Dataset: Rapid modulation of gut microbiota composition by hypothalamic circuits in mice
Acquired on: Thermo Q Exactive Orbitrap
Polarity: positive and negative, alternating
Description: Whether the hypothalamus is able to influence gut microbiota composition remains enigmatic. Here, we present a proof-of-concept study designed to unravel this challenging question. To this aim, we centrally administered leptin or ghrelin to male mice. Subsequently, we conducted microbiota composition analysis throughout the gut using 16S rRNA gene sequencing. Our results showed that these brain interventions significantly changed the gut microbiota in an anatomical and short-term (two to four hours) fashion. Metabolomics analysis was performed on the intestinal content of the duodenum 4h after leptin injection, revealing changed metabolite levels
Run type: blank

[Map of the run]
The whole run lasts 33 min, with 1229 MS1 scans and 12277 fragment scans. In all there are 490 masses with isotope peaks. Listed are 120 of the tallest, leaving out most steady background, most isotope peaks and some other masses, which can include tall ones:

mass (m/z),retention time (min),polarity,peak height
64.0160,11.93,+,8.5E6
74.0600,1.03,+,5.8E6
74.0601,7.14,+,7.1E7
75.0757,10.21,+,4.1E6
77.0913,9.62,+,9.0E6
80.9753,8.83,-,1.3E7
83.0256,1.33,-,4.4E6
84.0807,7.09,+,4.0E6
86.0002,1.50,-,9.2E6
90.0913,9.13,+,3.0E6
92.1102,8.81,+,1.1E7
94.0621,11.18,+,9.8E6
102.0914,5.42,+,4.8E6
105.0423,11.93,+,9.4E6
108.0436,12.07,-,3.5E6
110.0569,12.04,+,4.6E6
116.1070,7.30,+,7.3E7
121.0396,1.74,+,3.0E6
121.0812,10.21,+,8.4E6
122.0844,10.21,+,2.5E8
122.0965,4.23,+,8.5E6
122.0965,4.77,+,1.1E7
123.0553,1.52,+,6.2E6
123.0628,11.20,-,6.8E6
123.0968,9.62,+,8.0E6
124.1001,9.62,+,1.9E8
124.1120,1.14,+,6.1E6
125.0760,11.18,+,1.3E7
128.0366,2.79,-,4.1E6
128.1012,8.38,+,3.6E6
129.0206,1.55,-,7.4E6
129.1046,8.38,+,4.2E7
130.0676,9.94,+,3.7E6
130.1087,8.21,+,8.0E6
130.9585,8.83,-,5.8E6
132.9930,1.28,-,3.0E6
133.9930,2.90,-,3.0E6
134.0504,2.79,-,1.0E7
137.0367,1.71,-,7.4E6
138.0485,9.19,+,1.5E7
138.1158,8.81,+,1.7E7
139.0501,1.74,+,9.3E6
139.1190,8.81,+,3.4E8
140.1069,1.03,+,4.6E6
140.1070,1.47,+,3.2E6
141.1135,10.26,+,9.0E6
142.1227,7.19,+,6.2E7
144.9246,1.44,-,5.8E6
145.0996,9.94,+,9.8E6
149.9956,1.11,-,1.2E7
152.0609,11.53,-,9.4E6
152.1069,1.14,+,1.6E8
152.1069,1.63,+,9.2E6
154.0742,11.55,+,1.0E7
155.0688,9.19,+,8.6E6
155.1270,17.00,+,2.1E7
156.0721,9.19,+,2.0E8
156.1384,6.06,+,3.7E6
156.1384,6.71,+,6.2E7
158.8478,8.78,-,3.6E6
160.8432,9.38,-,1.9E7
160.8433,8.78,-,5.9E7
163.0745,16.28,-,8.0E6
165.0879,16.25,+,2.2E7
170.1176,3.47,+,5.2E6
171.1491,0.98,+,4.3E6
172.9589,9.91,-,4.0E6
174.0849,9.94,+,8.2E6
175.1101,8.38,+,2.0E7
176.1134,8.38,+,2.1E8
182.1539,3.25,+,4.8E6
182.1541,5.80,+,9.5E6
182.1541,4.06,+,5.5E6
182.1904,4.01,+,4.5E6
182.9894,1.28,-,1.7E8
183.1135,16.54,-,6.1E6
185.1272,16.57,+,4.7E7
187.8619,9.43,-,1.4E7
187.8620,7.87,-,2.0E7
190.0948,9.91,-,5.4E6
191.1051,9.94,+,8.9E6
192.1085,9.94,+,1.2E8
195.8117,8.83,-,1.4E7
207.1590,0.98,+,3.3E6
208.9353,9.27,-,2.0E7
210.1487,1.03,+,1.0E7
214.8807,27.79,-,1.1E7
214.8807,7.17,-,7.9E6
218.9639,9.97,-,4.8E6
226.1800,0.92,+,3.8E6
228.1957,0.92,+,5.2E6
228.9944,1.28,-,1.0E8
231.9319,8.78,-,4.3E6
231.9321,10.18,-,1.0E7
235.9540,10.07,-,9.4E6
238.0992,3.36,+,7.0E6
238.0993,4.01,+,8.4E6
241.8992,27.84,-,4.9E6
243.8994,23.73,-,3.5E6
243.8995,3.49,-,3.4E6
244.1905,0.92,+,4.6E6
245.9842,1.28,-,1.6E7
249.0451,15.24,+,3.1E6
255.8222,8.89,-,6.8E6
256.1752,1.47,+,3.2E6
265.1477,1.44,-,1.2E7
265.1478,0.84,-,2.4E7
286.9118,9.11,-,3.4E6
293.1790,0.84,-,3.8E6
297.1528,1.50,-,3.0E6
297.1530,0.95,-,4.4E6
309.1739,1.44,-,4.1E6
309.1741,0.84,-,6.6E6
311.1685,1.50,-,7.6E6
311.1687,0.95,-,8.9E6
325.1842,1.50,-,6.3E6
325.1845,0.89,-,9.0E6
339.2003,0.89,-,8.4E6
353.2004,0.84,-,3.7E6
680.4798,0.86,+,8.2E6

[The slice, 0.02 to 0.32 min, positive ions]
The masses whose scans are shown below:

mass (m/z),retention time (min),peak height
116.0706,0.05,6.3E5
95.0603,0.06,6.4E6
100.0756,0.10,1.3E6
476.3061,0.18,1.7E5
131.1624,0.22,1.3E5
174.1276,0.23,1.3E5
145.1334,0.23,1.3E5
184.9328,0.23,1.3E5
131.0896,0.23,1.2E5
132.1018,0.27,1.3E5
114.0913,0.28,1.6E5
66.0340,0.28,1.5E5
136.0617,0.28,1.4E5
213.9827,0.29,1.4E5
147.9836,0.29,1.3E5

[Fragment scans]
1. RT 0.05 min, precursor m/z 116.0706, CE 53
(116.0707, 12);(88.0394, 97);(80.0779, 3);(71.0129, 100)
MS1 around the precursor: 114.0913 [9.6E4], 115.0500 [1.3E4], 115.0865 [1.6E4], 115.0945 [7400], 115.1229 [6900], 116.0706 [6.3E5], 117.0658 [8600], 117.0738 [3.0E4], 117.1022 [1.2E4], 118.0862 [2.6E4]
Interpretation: The ion is C5H10NO2+. Estimated probability 1.00.
Fragment ions: 116.0707: C5H10NO2+ (precursor) | 88.0394: C3H6NO2+ | 71.0129: C3H3O2+
Possible structures for C5H6O2 [M+NH4]+ (probability): Ethyl propiolate, C#CC(=O)OCC: 25% | not listed: 75%

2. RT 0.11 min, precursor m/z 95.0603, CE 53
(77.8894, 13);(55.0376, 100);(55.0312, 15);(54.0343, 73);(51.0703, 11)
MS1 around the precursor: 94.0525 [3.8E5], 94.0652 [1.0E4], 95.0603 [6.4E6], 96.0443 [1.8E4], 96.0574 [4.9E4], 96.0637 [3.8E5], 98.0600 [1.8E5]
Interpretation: The ion is C5H7N2+. Much of the strong signal is not assigned to this ion.

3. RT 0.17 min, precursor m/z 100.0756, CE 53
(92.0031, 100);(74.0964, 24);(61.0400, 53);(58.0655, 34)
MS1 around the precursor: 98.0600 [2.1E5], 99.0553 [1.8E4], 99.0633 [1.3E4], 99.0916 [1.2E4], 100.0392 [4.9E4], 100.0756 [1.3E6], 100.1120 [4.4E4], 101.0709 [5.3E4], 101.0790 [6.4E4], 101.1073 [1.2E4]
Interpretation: Tentative composition C5H10NO+. Much of the strong signal is not assigned to this ion.

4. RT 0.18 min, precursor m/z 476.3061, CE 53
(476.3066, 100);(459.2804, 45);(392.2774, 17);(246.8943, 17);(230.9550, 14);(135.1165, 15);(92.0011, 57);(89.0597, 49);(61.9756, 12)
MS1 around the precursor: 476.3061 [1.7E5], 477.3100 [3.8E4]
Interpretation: Tentative composition C20H46NO11+.

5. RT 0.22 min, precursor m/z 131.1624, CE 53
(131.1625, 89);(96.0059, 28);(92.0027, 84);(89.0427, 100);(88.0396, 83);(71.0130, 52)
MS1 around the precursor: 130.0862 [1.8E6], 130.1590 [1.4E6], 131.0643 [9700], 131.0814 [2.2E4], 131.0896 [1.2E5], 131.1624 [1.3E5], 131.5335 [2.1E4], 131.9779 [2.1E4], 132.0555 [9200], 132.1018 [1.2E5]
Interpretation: Tentative composition C8H20N+. What was isolated is the M+1 isotope of that ion. The spectrum may be mixed.

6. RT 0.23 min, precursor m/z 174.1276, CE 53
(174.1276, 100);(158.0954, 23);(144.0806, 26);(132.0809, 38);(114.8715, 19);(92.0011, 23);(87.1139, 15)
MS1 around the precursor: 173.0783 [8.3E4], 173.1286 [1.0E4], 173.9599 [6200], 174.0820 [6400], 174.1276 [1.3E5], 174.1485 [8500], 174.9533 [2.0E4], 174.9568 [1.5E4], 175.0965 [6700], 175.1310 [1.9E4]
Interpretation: The ion is C12H16N+. This scan alone may not settle the call.

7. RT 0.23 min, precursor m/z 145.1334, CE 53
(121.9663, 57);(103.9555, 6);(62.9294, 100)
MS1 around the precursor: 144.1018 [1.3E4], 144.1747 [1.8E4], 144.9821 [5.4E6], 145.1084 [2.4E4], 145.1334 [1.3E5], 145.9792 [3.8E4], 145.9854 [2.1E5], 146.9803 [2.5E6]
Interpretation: The ion is C7H17N2O+. Another ion of the same compound would help confirm this. Much of the strong signal is not assigned to this ion. The spectrum may be mixed.

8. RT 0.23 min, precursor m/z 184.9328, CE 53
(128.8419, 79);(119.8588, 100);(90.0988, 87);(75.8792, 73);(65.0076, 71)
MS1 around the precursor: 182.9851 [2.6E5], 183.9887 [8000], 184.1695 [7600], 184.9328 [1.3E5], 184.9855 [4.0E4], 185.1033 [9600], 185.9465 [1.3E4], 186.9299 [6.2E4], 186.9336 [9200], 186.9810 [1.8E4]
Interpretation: Likely inorganic or metal-containing ion. Estimated probability 0.65.

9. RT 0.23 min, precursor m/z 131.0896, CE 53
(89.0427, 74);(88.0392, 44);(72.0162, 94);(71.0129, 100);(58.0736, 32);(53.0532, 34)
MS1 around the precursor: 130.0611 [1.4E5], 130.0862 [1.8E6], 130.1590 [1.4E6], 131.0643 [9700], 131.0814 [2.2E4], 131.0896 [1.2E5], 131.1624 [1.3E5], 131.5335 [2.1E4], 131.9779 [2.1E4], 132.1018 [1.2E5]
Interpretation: The ion is C6H12NO2+. What was isolated is the M+1 isotope of that ion. The spectrum may be mixed.

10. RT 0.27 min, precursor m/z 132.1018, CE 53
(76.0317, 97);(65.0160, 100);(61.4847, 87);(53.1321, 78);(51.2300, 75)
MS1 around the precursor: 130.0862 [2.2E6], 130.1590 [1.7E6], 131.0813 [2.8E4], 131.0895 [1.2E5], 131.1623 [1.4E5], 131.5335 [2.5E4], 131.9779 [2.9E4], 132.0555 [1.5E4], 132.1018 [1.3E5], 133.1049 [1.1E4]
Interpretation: The ion is C6H14NO2+. This scan alone may not settle the call. Much of the strong signal is not assigned to this ion.

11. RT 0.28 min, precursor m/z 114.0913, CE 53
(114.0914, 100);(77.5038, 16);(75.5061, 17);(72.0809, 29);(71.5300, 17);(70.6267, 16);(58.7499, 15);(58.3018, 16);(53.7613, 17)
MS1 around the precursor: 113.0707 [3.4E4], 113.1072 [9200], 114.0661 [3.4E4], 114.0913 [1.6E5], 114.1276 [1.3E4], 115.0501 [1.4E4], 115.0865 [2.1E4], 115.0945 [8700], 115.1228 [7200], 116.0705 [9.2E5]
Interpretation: The ion is C6H12NO+. This scan alone may not settle the call.

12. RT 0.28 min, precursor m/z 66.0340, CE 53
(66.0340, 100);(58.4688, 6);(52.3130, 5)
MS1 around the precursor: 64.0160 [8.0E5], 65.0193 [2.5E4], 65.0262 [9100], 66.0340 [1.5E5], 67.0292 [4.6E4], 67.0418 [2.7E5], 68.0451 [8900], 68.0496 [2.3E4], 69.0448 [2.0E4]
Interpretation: Tentative composition C4H4N+. Another ion of the same compound would help confirm this.

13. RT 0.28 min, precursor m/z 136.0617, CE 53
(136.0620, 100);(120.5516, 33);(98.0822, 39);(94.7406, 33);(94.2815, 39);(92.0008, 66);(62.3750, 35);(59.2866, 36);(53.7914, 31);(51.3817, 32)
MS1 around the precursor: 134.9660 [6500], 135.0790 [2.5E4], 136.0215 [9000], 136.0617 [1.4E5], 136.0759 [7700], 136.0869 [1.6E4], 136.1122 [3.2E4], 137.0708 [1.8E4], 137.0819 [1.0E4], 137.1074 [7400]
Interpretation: The ion is C5H6N5+. This scan alone may not settle the call. Much of the strong signal is not assigned to this ion.

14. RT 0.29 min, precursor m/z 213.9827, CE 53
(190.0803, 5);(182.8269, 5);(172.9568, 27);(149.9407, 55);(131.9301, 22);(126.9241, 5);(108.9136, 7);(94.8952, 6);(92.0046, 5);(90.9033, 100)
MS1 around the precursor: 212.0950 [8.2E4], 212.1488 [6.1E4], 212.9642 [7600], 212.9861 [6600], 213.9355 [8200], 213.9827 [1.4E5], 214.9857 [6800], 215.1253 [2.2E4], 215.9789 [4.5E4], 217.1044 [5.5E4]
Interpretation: Likely inorganic or metal-containing ion. Estimated probability 0.80.

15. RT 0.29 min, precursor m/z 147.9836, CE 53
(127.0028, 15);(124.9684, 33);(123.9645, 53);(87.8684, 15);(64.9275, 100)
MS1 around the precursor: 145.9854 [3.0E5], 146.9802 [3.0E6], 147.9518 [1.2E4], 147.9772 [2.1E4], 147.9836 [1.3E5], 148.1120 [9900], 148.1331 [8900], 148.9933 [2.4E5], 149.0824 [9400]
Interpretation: Likely inorganic or metal-containing ion. Estimated probability 0.80.

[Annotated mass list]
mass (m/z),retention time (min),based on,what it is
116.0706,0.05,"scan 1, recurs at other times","C5H10NO2+ (perhaps background, or a peak's tail)"
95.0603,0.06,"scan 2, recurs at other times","probably C5H7N2+ (the spectrum may be mixed) (perhaps background, or a peak's tail)"
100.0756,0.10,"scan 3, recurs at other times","tentatively C5H10NO+ (the spectrum may be mixed) (perhaps background, or a peak's tail)"
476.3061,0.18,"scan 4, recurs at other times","tentatively C20H46NO11+ (perhaps background, or a peak's tail)"
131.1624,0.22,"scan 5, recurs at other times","perhaps an isotope peak of C8H20N+ (perhaps background, or a peak's tail)"
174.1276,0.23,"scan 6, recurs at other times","probably C12H16N+ (perhaps background, or a peak's tail)"
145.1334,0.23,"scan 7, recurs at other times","probably C7H17N2O+ (the spectrum may be mixed) (perhaps background, or a peak's tail)"
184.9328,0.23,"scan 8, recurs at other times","probably an inorganic or metal-containing ion (perhaps background, or a peak's tail)"
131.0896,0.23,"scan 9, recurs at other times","perhaps an isotope peak of C6H12NO2+ (perhaps background, or a peak's tail)"
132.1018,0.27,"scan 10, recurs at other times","probably C6H14NO2+ (the spectrum may be mixed) (perhaps background, or a peak's tail)"
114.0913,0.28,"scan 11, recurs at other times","probably C6H12NO+ (perhaps background, or a peak's tail)"
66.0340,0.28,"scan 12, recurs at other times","tentatively C4H4N+ (perhaps background, or a peak's tail)"
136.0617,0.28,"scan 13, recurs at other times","probably C5H6N5+ (the spectrum may be mixed) (perhaps background, or a peak's tail)"
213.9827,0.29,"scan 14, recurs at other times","probably an inorganic or metal-containing ion (perhaps background, or a peak's tail)"
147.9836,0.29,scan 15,probably an inorganic or metal-containing ion